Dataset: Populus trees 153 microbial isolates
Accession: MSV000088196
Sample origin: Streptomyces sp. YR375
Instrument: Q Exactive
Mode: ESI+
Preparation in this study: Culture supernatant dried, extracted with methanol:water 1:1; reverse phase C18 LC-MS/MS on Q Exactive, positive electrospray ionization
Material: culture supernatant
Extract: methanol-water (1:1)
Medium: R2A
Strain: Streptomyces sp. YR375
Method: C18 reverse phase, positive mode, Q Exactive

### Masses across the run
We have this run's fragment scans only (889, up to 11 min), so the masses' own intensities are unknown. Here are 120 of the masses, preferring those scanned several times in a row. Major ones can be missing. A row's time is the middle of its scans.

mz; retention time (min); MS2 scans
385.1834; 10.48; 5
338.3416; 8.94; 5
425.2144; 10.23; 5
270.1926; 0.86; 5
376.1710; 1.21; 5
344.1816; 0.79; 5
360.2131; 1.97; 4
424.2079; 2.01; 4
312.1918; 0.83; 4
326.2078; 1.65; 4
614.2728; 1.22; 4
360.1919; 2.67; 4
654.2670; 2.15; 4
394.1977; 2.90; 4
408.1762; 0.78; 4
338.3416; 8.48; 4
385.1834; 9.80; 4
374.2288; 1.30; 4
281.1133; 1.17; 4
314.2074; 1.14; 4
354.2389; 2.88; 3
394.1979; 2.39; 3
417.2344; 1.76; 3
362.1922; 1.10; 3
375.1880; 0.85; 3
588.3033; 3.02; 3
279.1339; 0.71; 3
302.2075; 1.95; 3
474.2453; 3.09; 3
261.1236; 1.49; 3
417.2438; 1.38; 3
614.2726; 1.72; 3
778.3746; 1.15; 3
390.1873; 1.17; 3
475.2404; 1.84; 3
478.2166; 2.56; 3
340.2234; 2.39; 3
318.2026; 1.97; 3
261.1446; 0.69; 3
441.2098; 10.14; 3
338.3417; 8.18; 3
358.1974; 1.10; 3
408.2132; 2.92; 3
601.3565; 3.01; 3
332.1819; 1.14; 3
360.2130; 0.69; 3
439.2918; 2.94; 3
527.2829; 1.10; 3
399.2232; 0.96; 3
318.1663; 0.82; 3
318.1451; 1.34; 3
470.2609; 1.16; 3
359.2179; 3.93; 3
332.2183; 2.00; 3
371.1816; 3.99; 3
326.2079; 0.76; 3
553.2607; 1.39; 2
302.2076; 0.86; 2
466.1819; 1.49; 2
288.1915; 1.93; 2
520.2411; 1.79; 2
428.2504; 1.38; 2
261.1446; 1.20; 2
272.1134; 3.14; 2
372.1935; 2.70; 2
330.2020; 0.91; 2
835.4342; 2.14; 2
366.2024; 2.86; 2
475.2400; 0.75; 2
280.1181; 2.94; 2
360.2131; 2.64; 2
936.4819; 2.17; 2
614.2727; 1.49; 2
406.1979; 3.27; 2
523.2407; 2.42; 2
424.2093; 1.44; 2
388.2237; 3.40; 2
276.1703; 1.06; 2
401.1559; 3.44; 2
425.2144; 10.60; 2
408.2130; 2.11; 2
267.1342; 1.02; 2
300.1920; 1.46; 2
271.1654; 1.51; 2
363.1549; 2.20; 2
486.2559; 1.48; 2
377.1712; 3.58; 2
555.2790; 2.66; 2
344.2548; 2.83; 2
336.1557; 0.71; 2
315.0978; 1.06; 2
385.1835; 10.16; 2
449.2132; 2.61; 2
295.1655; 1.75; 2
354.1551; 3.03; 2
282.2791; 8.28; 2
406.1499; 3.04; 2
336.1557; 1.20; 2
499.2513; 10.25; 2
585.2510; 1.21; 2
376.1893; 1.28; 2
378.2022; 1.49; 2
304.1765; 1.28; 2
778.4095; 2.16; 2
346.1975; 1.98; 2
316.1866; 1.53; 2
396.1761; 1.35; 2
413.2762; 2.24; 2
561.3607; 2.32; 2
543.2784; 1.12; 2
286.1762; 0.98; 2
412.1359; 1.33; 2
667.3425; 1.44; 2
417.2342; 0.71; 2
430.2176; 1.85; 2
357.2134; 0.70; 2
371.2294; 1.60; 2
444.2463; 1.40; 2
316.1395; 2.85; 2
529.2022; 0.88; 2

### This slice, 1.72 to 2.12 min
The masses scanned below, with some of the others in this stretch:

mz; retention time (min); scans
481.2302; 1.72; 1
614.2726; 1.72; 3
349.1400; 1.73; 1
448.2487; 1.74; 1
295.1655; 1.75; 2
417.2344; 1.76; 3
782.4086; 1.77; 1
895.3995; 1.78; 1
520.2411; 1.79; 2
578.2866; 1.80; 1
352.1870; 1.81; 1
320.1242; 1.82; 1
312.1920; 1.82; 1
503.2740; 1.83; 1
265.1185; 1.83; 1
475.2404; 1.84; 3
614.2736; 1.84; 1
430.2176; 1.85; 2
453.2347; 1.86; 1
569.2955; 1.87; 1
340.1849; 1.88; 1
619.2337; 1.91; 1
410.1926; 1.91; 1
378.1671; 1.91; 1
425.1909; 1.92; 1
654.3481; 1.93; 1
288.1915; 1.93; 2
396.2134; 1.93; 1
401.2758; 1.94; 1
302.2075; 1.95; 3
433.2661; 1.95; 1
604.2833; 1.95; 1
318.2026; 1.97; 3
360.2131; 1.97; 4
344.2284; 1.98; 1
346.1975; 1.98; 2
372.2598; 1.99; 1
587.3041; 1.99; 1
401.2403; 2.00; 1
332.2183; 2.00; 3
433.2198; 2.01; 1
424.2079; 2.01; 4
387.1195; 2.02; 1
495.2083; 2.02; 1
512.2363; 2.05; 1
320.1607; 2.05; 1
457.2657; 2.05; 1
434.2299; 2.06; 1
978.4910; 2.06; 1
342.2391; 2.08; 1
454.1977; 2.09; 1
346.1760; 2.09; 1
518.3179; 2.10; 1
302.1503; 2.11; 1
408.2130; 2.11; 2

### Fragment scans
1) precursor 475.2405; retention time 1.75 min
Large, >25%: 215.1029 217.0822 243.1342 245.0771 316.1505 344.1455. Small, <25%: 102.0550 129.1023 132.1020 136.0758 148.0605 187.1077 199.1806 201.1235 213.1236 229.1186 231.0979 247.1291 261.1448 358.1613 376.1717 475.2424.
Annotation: Likely formula C20H34N4O9 ([M+H]+, ion C20H35N4O9+). Likely class: Polypeptides.
Assigned peaks: 475.2424 C20H35N4O9+ (precursor) | 376.1717 C15H26N3O8+ (loss of C5H9NO) | 358.1613 C15H24N3O7+ | 344.1455 C14H22N3O7+ | 316.1505 C13H22N3O6+ | 261.1448 C11H21N2O5+ | 247.1291 C10H19N2O5+ | 245.0771 C9H13N2O6+ | 243.1342 C11H19N2O4+ | 231.0979 C9H15N2O5+ | 229.1186 C10H17N2O4+ | 217.0822 C8H13N2O5+ | 215.1029 C9H15N2O4+ | 213.1236 C10H17N2O3+ | 201.1235 C9H17N2O3+ | 199.1806 C11H23N2O+ | 187.1077 C8H15N2O3+ | 148.0605 C5H10NO4+ | 136.0758 C8H10NO+ | 132.1020 C6H14NO2+ | 102.0550 C4H8NO2+

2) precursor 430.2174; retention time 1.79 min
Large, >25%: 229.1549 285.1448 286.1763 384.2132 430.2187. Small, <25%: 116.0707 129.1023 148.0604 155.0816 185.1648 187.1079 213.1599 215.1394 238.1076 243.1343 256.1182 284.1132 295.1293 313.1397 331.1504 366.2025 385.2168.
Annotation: Likely formula C19H31N3O8 ([M+H]+, ion C19H32N3O8+). Likely class: Carboxylic acids and derivatives.
Assigned peaks: 430.2187 C19H32N3O8+ (precursor) | 384.2132 C18H30N3O6+ (loss of CH2O2) | 366.2025 C18H28N3O5+ (loss of CH2O2 + H2O) | 331.1504 C14H23N2O7+ (loss of C5H9NO) | 313.1397 C14H21N2O6+ | 295.1293 C14H19N2O5+ | 286.1763 C13H24N3O4+ | 285.1448 C13H21N2O5+ | 284.1132 C13H18NO6+ | 256.1182 C12H18NO5+ | 243.1343 C11H19N2O4+ | 238.1076 C12H16NO4+ | 229.1549 C11H21N2O3+ | 215.1394 C10H19N2O3+ | 213.1599 C11H21N2O2+ | 187.1079 C8H15N2O3+ | 185.1648 C10H21N2O+ | 155.0816 C7H11N2O2+ | 148.0604 C5H10NO4+ | 116.0707 C5H10NO2+

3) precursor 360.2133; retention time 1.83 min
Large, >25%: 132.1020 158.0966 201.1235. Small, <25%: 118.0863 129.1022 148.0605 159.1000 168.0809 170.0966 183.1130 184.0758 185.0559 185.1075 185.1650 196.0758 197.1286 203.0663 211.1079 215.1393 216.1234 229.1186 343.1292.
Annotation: Likely formula C16H29N3O6 ([M+H]+, ion C16H30N3O6+).
Assigned peaks: 229.1186 C10H17N2O4+ | 216.1234 C10H18NO4+ | 215.1393 C10H19N2O3+ | 211.1079 C10H15N2O3+ | 203.0663 C7H11N2O5+ | 201.1235 C9H17N2O3+ | 197.1286 C10H17N2O2+ | 196.0758 C13H10NO+ | 185.1650 C10H21N2O+ | 185.1075 C12H13N2+ | 185.0559 C7H9N2O4+ | 184.0758 C12H10NO+ | 183.1130 C9H15N2O2+ | 170.0966 C12H12N+ | 168.0809 C12H10N+ | 158.0966 C11H12N+ | 148.0605 C5H10NO4+ | 132.1020 C6H14NO2+ | 118.0863 C5H12NO2+

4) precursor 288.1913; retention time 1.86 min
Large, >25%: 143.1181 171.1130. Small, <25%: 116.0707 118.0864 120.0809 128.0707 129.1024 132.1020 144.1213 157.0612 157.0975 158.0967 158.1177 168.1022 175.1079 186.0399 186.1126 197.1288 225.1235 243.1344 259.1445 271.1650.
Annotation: Likely formula C13H25N3O4 ([M+H]+, ion C13H26N3O4+). A better scan would help confirm this.
Assigned peaks: 243.1344 C11H19N2O4+ (loss of C2H7N) | 225.1235 C11H17N2O3+ | 197.1288 C10H17N2O2+ (loss of C3H9NO2) | 186.1126 C9H16NO3+ | 175.1079 C7H15N2O3+ | 171.1130 C8H15N2O2+ | 168.1022 C9H14NO2+ | 158.1177 C8H16NO2+ | 158.0967 C11H12N+ | 157.0975 C7H13N2O2+ | 157.0612 C6H9N2O3+ | 143.1181 C7H15N2O+ | 132.1020 C6H14NO2+ | 128.0707 C6H10NO2+ | 118.0864 C5H12NO2+ | 116.0707 C5H10NO2+

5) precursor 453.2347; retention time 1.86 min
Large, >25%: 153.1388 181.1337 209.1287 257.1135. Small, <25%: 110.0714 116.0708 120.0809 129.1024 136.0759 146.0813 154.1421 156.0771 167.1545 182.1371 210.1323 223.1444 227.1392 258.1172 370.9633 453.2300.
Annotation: Likely formula C21H32N4O7 ([M+H]+, ion C21H33N4O7+).
Assigned peaks: 453.2300 C21H33N4O7+ (precursor) | 257.1135 C11H17N2O5+ | 227.1392 C11H19N2O3+ | 209.1287 C11H17N2O2+ | 181.1337 C10H17N2O+ | 156.0771 C6H10N3O2+ | 153.1388 C9H17N2+ | 116.0708 C5H10NO2+ | 110.0714 C5H8N3+

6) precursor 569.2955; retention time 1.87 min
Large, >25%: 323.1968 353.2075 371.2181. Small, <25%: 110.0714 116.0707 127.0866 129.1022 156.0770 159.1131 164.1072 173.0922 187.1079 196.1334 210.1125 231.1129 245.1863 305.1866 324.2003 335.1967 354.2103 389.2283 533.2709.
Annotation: By mass alone: 173.0922 C7H13N2O3+, 156.0770 C6H10N3O2+, 116.0707 C5H10NO2+, 110.0714 C5H8N3+.

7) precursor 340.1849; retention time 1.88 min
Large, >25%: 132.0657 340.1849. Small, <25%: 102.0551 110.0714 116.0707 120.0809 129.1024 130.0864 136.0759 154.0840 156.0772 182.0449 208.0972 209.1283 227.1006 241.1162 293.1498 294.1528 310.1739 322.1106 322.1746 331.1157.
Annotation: Likely formula C14H27N3O5 ([M+Na]+, ion C14H27N3NaO5+). A better scan would help confirm this.
Assigned peaks: 340.1849 C14H27N3NaO5+ (precursor) | 322.1746 C14H25N3NaO4+ (loss of H2O) | 310.1739 C13H25N3NaO4+ (loss of CH2O) | 241.1162 C9H18N2NaO4+ (loss of C5H9NO) | 227.1006 C8H16N2NaO4+ | 209.1283 C11H17N2O2+ | 208.0972 C11H14NO3+ | 182.0449 C8H8NO4+ | 156.0772 C6H10N3O2+ | 154.0840 C6H13NNaO2+ | 136.0759 C8H10NO+ | 132.0657 C5H10NO3+ | 130.0864 C6H12NO2+ | 116.0707 C5H10NO2+ | 110.0714 C5H8N3+ | 102.0551 C4H8NO2+

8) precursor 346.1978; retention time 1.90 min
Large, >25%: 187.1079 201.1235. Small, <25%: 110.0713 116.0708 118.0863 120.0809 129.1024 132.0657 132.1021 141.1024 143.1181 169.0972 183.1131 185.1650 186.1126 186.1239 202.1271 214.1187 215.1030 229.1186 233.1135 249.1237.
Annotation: Likely formula C15H27N3O6 ([M+H]+, ion C15H28N3O6+).
Assigned peaks: 249.1237 C13H17N2O3+ | 229.1186 C10H17N2O4+ | 215.1030 C9H15N2O4+ | 201.1235 C9H17N2O3+ | 187.1079 C8H15N2O3+ | 186.1239 C8H16N3O2+ | 186.1126 C9H16NO3+ | 185.1650 C10H21N2O+ | 183.1131 C9H15N2O2+ | 169.0972 C8H13N2O2+ | 141.1024 C7H13N2O+ | 132.1021 C6H14NO2+ | 132.0657 C5H10NO3+ | 118.0863 C5H12NO2+ | 116.0708 C5H10NO2+

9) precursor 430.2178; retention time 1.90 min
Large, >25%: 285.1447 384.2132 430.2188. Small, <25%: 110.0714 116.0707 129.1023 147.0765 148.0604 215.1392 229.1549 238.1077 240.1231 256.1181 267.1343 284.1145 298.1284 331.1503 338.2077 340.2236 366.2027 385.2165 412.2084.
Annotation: Likely formula C19H31N3O8 ([M+H]+, ion C19H32N3O8+). Likely class: Carboxylic acids and derivatives.
Assigned peaks: 430.2188 C19H32N3O8+ (precursor) | 412.2084 C19H30N3O7+ (loss of H2O) | 384.2132 C18H30N3O6+ (loss of CH2O2) | 366.2027 C18H28N3O5+ (loss of CH2O2 + H2O) | 340.2236 C17H30N3O4+ (loss of C2H2O4) | 338.2077 C17H28N3O4+ (loss of C2H4O4) | 331.1503 C14H23N2O7+ (loss of C5H9NO) | 298.1284 C14H20NO6+ | 285.1447 C13H21N2O5+ | 267.1343 C13H19N2O4+ | 256.1181 C12H18NO5+ | 240.1231 C12H18NO4+ | 238.1077 C12H16NO4+ | 229.1549 C11H21N2O3+ | 215.1392 C10H19N2O3+ | 148.0604 C5H10NO4+ | 147.0765 C5H11N2O3+ | 116.0707 C5H10NO2+ | 110.0714 C5H8N3+

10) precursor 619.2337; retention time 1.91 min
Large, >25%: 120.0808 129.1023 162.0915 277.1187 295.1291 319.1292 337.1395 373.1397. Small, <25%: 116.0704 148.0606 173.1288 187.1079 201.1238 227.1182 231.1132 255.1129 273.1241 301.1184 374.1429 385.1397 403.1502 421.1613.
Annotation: Losses from the precursor: C12H20O10 to 295.1291. By mass alone: 173.1288 C8H17N2O2+, 148.0606 C5H10NO4+, 116.0704 C5H10NO2+.

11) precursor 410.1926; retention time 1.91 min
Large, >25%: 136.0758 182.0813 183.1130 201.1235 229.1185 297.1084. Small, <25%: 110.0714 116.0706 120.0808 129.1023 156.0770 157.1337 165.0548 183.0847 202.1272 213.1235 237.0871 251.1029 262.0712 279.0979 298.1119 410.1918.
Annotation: [M+H]+ of C19H27N3O7; a weak lead is Ile-Asp-Tyr, CCC(C)C(N)C(=O)NC(CC(=O)O)C(=O)NC(Cc1ccc(O)cc1)C(=O)O or something close to it. Likely class: Polypeptides.
Assigned peaks: 410.1918 C19H28N3O7+ (precursor) | 297.1084 C13H17N2O6+ | 279.0979 C13H15N2O5+ | 262.0712 C13H12NO5+ | 251.1029 C12H15N2O4+ | 229.1185 C10H17N2O4+ | 213.1235 C10H17N2O3+ | 201.1235 C9H17N2O3+ | 183.1130 C9H15N2O2+ | 182.0813 C9H12NO3+ | 165.0548 C9H9O3+ | 157.1337 C8H17N2O+ | 156.0770 C6H10N3O2+ | 136.0758 C8H10NO+ | 116.0706 C5H10NO2+

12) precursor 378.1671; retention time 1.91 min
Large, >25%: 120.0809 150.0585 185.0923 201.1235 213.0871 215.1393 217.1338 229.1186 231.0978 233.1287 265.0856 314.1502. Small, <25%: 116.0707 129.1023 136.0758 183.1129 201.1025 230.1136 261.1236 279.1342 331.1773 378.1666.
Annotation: [M+H]+ of C18H23N3O6; a weak lead is Pro-Asp-Phe, O=C(O)CC(NC(=O)C1CCCN1)C(=O)NC(Cc1ccccc1)C(=O)O or something close to it.
Assigned peaks: 378.1666 C18H24N3O6+ (precursor) | 314.1502 C17H20N3O3+ (loss of CH2O2 + H2O) | 279.1342 C14H19N2O4+ (loss of C4H5NO2) | 265.0856 C17H13O3+ | 261.1236 C14H17N2O3+ | 233.1287 C13H17N2O2+ | 231.0978 C9H15N2O5+ | 230.1136 C9H16N3O4+ | 229.1186 C10H17N2O4+ | 217.1338 C13H17N2O+ | 215.1393 C10H19N2O3+ | 213.0871 C9H13N2O4+ | 201.1235 C9H17N2O3+ | 201.1025 C12H13N2O+ | 185.0923 C8H13N2O3+ | 183.1129 C9H15N2O2+ | 136.0758 C8H10NO+ | 116.0707 C5H10NO2+
Chance of each structure for C18H23N3O6 [M+H]+: 33% Pro-Asp-Phe, O=C(O)CC(NC(=O)C1CCCN1)C(=O)NC(Cc1ccccc1)C(=O)O | 67% something else

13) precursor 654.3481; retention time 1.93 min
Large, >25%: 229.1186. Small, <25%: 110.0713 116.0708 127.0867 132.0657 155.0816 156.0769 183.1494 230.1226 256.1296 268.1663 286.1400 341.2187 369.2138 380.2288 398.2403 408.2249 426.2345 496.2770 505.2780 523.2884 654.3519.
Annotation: Likely formula C29H47N7O10 ([M+H]+, ion C29H48N7O10+). Likely class: Polypeptides.
Assigned peaks: 654.3519 C29H48N7O10+ (precursor) | 523.2884 C24H39N6O7+ | 496.2770 C23H38N5O7+ | 408.2249 C19H30N5O5+ | 398.2403 C18H32N5O5+ | 369.2138 C17H29N4O5+ | 341.2187 C16H29N4O4+ | 286.1400 C12H20N3O5+ | 256.1296 C11H18N3O4+ | 229.1186 C10H17N2O4+ | 183.1494 C10H19N2O+ | 155.0816 C7H11N2O2+ | 132.0657 C5H10NO3+ | 127.0867 C6H11N2O+ | 116.0708 C5H10NO2+

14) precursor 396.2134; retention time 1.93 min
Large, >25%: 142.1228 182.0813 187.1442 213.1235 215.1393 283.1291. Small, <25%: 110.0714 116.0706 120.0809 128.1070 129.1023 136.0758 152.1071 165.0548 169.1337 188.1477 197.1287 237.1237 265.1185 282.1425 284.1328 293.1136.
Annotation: [M+H]+ of C19H29N3O6; a weak lead is Ile-Thr-Tyr, CCC(C)C(N)C(=O)NC(C(=O)NC(Cc1ccc(O)cc1)C(=O)O)C(C)O or something close to it.
Assigned peaks: 293.1136 C14H17N2O5+ | 283.1291 C13H19N2O5+ | 265.1185 C13H17N2O4+ | 237.1237 C12H17N2O3+ | 215.1393 C10H19N2O3+ | 213.1235 C10H17N2O3+ | 197.1287 C10H17N2O2+ | 187.1442 C9H19N2O2+ | 182.0813 C9H12NO3+ | 169.1337 C9H17N2O+ | 165.0548 C9H9O3+ | 152.1071 C9H14NO+ | 142.1228 C8H16NO+ | 136.0758 C8H10NO+ | 128.1070 C7H14NO+ | 116.0706 C5H10NO2+ | 110.0714 C5H8N3+

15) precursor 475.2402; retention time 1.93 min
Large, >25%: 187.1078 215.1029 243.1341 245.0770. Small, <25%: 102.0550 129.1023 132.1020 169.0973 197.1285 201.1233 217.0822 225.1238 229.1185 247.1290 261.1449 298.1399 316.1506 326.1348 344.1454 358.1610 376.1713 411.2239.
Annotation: Likely formula C20H34N4O9 ([M+H]+, ion C20H35N4O9+). Likely class: Polypeptides.
Assigned peaks: 411.2239 C19H31N4O6+ (loss of CH2O2 + H2O) | 376.1713 C15H26N3O8+ (loss of C5H9NO) | 358.1610 C15H24N3O7+ | 344.1454 C14H22N3O7+ | 326.1348 C14H20N3O6+ | 316.1506 C13H22N3O6+ | 298.1399 C13H20N3O5+ | 261.1449 C11H21N2O5+ | 247.1290 C10H19N2O5+ | 245.0770 C9H13N2O6+ | 243.1341 C11H19N2O4+ | 229.1185 C10H17N2O4+ | 225.1238 C11H17N2O3+ | 217.0822 C8H13N2O5+ | 215.1029 C9H15N2O4+ | 201.1233 C9H17N2O3+ | 197.1285 C10H17N2O2+ | 187.1078 C8H15N2O3+ | 169.0973 C8H13N2O2+ | 132.1020 C6H14NO2+ | 102.0550 C4H8NO2+

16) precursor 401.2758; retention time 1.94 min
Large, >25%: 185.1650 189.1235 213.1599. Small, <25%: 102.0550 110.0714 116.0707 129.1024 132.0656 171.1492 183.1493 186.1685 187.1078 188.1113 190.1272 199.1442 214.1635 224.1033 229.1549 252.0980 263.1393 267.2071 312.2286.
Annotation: Likely formula C19H36N4O5 ([M+H]+, ion C19H37N4O5+).
Assigned peaks: 312.2286 C16H30N3O3+ (loss of C3H7NO2) | 229.1549 C11H21N2O3+ | 213.1599 C11H21N2O2+ | 199.1442 C10H19N2O2+ | 189.1235 C8H17N2O3+ | 187.1078 C8H15N2O3+ | 185.1650 C10H21N2O+ | 171.1492 C9H19N2O+ | 132.0656 C5H10NO3+ | 116.0707 C5H10NO2+ | 110.0714 C5H8N3+

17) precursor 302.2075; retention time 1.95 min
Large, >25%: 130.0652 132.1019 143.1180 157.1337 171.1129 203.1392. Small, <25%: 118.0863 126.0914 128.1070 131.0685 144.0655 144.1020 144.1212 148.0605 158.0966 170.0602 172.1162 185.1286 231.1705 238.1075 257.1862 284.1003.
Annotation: Likely formula C14H27N3O4 ([M+H]+, ion C14H28N3O4+). Likely class: Polypeptides.
Assigned peaks: 203.1392 C9H19N2O3+ (loss of C5H9NO) | 185.1286 C9H17N2O2+ | 171.1129 C8H15N2O2+ | 158.0966 C11H12N+ | 157.1337 C8H17N2O+ | 148.0605 C5H10NO4+ | 144.1020 C7H14NO2+ | 143.1180 C7H15N2O+ | 132.1019 C6H14NO2+ | 130.0652 C9H8N+ | 128.1070 C7H14NO+
Chance of each structure for C14H27N3O4 [M+H]+: 12% Val-Ala-Ile, CCC(C)C(NC(=O)C(C)NC(=O)C(N)C(C)C)C(=O)O | 9% Val-Ala-Leu, CC(C)CC(NC(=O)C(C)NC(=O)C(N)C(C)C)C(=O)O | 79% something else

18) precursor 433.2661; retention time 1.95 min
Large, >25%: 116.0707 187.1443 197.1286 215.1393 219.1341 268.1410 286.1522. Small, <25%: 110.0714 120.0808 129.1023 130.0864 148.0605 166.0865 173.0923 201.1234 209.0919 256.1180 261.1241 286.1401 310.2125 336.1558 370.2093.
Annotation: Tentative composition C19H37N4O7+.
Assigned peaks: 370.2093 C18H30N2O6+• | 310.2125 C16H28N3O3+ | 286.1522 C13H22N2O5+• | 286.1401 C12H20N3O5+ | 268.1410 C13H20N2O4+• | 256.1180 C12H18NO5+ | 219.1341 C9H19N2O4+ | 215.1393 C10H19N2O3+ | 209.0919 C10H13N2O3+ | 201.1234 C9H17N2O3+ | 197.1286 C10H17N2O2+ | 187.1443 C9H19N2O2+ | 173.0923 C7H13N2O3+ | 166.0865 C9H12NO2+ | 148.0605 C5H10NO4+ | 130.0864 C6H12NO2+ | 116.0707 C5H10NO2+ | 110.0714 C5H8N3+

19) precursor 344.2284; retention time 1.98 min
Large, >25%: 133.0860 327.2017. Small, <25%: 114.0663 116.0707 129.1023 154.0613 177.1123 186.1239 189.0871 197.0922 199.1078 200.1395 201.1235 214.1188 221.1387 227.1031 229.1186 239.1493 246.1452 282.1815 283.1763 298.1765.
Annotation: Likely heptaethylene glycol, OCCOCCOCCOCCOCCOCCOCCO (C14H30O8, [M+NH4]+). Likely class: Organooxygen compounds.
Assigned peaks: 327.2017 C14H31O8+ (loss of NH3) | 283.1763 C12H27O7+ (*OCCOCCOCCOCCOCCOCCO) | 239.1493 C10H23O6+ (*OCCOCCOCCOCCOCCO) | 177.1123 C8H17O4+ (*CCOCCOCCOCCO) | 133.0860 C6H13O3+ (*CCOCCOCCO)
Chance of each structure for C14H30O8 [M+NH4]+: 77% heptaethylene glycol, OCCOCCOCCOCCOCCOCCOCCO | 23% something else

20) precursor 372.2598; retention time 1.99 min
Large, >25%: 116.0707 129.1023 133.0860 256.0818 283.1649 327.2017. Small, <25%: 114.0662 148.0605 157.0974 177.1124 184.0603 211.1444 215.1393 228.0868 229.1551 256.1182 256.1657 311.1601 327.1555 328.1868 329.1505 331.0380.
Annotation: Losses from the precursor: C2H7N to 327.2017. By mass alone: 157.0974 C7H13N2O2+, 148.0605 C5H10NO4+, 133.0860 C6H13O3+, 116.0707 C5H10NO2+, 114.0662 C4H8N3O+.

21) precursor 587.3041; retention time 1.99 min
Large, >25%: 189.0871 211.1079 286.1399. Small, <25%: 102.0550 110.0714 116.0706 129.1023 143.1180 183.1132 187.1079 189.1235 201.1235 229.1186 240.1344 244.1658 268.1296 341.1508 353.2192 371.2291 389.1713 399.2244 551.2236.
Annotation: Tentative formulas, best first: C25H43N6O10+, score 0.75. Top candidate: [M+H]+ of C25H42N6O10. Assuming C25H43N6O10+: fragment formulas: 399.2244 C18H31N4O6+, 353.2192 C17H29N4O4+, 286.1399 C12H20N3O5+, 268.1296 C12H18N3O4+, 244.1658 C11H22N3O3+, 240.1344 C11H18N3O3+, 229.1186 C10H17N2O4+, 211.1079 C10H15N2O3+, 201.1235 C9H17N2O3+, 189.1235 C8H17N2O3+, 189.0871 C7H13N2O4+, 187.1079 C8H15N2O3+, 183.1132 C9H15N2O2+, 143.1180 C7H15N2O+, 116.0706 C5H10NO2+, 110.0714 C5H8N3+, 102.0550 C4H8NO2+.

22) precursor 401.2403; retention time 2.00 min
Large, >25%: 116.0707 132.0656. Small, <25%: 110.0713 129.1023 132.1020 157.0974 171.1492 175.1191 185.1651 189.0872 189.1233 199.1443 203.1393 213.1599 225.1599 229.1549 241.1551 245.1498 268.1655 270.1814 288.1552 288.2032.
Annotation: Likely formula C18H32N4O6 ([M+H]+, ion C18H33N4O6+).
Assigned peaks: 288.1552 C12H22N3O5+ | 270.1814 C13H24N3O3+ | 268.1655 C13H22N3O3+ | 245.1498 C11H21N2O4+ | 241.1551 C12H21N2O3+ | 229.1549 C11H21N2O3+ | 225.1599 C12H21N2O2+ | 213.1599 C11H21N2O2+ | 203.1393 C9H19N2O3+ | 199.1443 C10H19N2O2+ | 189.1233 C8H17N2O3+ | 189.0872 C7H13N2O4+ | 185.1651 C10H21N2O+ | 175.1191 C6H15N4O2+ | 171.1492 C9H19N2O+ | 157.0974 C7H13N2O2+ | 132.1020 C6H14NO2+ | 132.0656 C5H10NO3+ | 116.0707 C5H10NO2+ | 110.0713 C5H8N3+

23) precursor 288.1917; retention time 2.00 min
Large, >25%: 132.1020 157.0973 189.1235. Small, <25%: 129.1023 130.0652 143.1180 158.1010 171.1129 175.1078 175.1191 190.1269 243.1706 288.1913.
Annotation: Likely formula C13H25N3O4 ([M+H]+, ion C13H26N3O4+). Likely class: Polypeptides.
Assigned peaks: 288.1913 C13H26N3O4+ (precursor) | 243.1706 C12H23N2O3+ (loss of CH3NO) | 189.1235 C8H17N2O3+ (loss of C5H9NO) | 171.1129 C8H15N2O2+ | 157.0973 C7H13N2O2+ | 143.1180 C7H15N2O+ | 132.1020 C6H14NO2+ | 130.0652 C9H8N+
Chance of each structure for C13H25N3O4 [M+H]+: 16% Val-Gly-Ile, CCC(C)C(NC(=O)CNC(=O)C(N)C(C)C)C(=O)O | 4% Val-Gly-Leu, CC(C)CC(NC(=O)CNC(=O)C(N)C(C)C)C(=O)O | 80% something else

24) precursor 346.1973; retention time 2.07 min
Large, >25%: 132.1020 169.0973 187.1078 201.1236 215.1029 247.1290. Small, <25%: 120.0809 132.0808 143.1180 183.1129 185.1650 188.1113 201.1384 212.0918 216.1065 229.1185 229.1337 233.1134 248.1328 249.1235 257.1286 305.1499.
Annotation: [M+H]+ of C15H27N3O6; a weak lead is Ile-Asp-Val, CCC(C)C(N)C(=O)NC(CC(=O)O)C(=O)NC(C(=O)O)C(C)C or something close to it. Likely class: Polypeptides.
Assigned peaks: 257.1286 C15H17N2O2+ | 249.1235 C13H17N2O3+ | 247.1290 C10H19N2O5+ (loss of C5H9NO) | 229.1337 C14H17N2O+ | 229.1185 C10H17N2O4+ | 215.1029 C9H15N2O4+ | 212.0918 C10H14NO4+ | 201.1384 C13H17N2+ | 201.1236 C9H17N2O3+ | 187.1078 C8H15N2O3+ | 185.1650 C10H21N2O+ | 183.1129 C9H15N2O2+ | 169.0973 C8H13N2O2+ | 143.1180 C7H15N2O+ | 132.1020 C6H14NO2+ | 132.0808 C9H10N+

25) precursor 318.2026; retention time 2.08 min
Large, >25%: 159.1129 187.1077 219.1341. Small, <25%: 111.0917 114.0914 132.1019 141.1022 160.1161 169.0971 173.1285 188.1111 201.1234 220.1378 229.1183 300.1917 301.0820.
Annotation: Likely formula C14H27N3O5 ([M+H]+, ion C14H28N3O5+). Likely class: Polypeptides.
Assigned peaks: 219.1341 C9H19N2O4+ (loss of C5H9NO) | 201.1234 C9H17N2O3+ | 187.1077 C8H15N2O3+ | 173.1285 C8H17N2O2+ | 159.1129 C7H15N2O2+ | 132.1019 C6H14NO2+

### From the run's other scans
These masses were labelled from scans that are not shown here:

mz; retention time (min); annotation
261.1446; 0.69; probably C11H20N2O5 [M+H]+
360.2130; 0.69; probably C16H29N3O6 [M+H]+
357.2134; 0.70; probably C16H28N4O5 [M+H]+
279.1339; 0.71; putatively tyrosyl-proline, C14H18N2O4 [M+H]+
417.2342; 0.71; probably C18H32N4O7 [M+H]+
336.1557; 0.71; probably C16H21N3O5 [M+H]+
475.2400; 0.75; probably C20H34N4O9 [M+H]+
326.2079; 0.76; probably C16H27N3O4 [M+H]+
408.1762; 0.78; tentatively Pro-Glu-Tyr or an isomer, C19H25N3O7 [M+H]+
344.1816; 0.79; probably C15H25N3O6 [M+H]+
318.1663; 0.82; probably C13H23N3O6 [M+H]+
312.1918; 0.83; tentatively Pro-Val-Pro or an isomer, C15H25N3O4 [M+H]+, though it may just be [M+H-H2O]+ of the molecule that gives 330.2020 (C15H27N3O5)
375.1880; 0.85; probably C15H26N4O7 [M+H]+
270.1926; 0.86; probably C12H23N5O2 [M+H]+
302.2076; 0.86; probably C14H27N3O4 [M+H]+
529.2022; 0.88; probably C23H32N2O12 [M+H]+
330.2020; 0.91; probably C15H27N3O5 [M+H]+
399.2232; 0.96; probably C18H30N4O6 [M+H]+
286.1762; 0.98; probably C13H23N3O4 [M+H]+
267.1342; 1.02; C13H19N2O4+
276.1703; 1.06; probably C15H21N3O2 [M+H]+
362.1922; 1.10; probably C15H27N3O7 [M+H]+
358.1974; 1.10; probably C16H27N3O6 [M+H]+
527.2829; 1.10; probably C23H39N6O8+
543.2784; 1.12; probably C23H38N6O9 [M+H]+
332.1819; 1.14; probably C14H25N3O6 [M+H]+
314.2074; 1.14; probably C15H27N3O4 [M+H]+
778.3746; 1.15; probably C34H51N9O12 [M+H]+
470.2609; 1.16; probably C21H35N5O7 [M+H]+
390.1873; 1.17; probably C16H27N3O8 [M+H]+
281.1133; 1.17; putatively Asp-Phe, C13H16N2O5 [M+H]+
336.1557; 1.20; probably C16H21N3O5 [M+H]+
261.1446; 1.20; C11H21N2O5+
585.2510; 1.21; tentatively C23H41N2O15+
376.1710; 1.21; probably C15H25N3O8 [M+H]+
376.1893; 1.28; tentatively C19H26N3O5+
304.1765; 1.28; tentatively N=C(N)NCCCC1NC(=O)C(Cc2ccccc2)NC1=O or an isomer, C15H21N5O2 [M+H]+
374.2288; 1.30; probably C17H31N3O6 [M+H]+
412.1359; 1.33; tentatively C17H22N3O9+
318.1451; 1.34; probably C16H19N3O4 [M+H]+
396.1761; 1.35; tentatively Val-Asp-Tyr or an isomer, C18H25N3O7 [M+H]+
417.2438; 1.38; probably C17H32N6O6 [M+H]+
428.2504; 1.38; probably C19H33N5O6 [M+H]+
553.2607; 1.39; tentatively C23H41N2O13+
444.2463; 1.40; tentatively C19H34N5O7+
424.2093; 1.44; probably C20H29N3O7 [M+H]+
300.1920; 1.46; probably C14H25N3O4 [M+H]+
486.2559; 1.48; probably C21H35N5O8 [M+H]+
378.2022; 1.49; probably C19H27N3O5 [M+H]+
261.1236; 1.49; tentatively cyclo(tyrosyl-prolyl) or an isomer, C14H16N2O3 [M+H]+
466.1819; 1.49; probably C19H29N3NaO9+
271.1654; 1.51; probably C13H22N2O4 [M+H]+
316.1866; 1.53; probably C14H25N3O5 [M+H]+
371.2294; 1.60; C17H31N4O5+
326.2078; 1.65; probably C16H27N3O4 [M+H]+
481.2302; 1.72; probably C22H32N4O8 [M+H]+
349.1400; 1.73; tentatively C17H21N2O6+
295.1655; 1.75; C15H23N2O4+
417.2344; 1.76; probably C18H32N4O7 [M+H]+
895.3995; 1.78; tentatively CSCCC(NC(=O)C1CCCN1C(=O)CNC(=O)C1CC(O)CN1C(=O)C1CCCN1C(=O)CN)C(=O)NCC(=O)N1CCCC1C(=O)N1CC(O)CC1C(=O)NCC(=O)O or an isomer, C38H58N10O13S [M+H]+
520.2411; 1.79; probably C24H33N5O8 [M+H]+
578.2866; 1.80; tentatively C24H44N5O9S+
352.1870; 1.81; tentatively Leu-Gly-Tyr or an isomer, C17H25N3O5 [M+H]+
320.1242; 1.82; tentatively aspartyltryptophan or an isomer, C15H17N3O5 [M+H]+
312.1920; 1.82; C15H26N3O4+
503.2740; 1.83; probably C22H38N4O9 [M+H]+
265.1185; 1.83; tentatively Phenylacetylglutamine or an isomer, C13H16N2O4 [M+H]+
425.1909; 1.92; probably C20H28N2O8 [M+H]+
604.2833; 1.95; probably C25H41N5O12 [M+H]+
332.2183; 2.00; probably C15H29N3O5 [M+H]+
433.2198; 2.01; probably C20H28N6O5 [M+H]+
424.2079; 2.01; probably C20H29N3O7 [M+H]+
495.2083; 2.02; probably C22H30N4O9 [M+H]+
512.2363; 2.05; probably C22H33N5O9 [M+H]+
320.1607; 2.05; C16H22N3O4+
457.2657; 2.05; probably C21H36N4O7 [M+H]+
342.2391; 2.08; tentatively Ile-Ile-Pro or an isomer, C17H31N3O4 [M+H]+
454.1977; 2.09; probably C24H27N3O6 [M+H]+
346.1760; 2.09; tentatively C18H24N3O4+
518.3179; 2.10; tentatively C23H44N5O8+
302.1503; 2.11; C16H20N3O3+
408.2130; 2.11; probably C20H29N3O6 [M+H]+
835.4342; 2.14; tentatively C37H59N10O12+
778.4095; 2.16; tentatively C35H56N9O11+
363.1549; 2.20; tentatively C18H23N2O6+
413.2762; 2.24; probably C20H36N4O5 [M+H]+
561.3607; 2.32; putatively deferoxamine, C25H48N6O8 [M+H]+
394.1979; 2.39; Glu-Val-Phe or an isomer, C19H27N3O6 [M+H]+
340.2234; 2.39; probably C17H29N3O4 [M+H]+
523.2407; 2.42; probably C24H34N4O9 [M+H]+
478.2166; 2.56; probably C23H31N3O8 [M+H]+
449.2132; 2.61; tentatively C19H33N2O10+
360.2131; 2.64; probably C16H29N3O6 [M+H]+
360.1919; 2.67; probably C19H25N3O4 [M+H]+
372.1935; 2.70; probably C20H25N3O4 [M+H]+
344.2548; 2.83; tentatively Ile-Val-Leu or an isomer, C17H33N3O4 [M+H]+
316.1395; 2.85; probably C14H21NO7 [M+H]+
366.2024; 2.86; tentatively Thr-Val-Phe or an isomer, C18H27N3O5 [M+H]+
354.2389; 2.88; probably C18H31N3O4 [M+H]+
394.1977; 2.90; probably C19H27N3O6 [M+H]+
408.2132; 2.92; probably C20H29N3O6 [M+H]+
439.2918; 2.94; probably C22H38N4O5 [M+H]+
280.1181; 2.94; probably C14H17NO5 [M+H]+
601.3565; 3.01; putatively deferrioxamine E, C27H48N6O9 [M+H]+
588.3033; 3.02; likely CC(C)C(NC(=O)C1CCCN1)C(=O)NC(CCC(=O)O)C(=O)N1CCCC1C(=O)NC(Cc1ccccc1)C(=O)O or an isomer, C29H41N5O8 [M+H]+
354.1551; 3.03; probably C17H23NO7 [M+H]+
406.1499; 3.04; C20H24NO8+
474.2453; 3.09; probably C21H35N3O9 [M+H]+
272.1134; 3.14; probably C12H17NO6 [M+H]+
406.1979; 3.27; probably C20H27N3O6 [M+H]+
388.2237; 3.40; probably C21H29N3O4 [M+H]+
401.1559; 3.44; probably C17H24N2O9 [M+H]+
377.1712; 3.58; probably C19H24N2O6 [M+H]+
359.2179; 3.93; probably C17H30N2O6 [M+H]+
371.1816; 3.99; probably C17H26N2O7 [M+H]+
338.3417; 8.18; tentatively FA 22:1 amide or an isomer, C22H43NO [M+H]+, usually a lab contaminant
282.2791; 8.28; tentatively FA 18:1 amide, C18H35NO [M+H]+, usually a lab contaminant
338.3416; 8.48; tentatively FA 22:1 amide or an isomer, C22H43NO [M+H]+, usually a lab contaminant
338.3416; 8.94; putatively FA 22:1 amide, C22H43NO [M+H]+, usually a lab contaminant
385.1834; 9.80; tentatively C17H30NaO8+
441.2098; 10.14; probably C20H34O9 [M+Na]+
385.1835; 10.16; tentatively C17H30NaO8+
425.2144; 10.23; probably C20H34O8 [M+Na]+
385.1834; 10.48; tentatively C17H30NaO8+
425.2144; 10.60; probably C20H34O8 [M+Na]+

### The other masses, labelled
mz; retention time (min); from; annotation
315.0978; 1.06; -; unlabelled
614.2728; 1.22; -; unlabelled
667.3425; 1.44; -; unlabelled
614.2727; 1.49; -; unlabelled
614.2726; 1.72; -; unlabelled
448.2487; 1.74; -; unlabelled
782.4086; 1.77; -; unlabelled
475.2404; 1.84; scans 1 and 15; probably C20H34N4O9 [M+H]+
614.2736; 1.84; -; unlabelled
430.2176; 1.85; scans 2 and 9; probably C19H31N3O8 [M+H]+
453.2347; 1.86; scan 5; probably C21H32N4O7 [M+H]+
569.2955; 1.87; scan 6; unlabelled
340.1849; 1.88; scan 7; probably C14H27N3O5 [M+Na]+
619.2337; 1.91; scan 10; unlabelled
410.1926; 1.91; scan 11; tentatively Ile-Asp-Tyr or an isomer, C19H27N3O7 [M+H]+
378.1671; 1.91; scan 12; tentatively Pro-Asp-Phe or an isomer, C18H23N3O6 [M+H]+
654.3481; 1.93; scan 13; probably C29H47N7O10 [M+H]+
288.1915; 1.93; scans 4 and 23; probably C13H25N3O4 [M+H]+
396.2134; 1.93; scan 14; tentatively Ile-Thr-Tyr or an isomer, C19H29N3O6 [M+H]+
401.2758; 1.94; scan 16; probably C19H36N4O5 [M+H]+
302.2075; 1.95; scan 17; probably C14H27N3O4 [M+H]+
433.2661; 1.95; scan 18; tentatively C19H37N4O7+
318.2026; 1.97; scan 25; probably C14H27N3O5 [M+H]+
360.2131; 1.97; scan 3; probably C16H29N3O6 [M+H]+
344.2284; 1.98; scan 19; likely heptaethylene glycol, C14H30O8 [M+NH4]+, usually a lab contaminant
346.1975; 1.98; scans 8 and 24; tentatively Ile-Asp-Val or an isomer, C15H27N3O6 [M+H]+
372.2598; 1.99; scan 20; unlabelled
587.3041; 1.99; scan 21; unlabelled
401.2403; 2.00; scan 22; probably C18H32N4O6 [M+H]+
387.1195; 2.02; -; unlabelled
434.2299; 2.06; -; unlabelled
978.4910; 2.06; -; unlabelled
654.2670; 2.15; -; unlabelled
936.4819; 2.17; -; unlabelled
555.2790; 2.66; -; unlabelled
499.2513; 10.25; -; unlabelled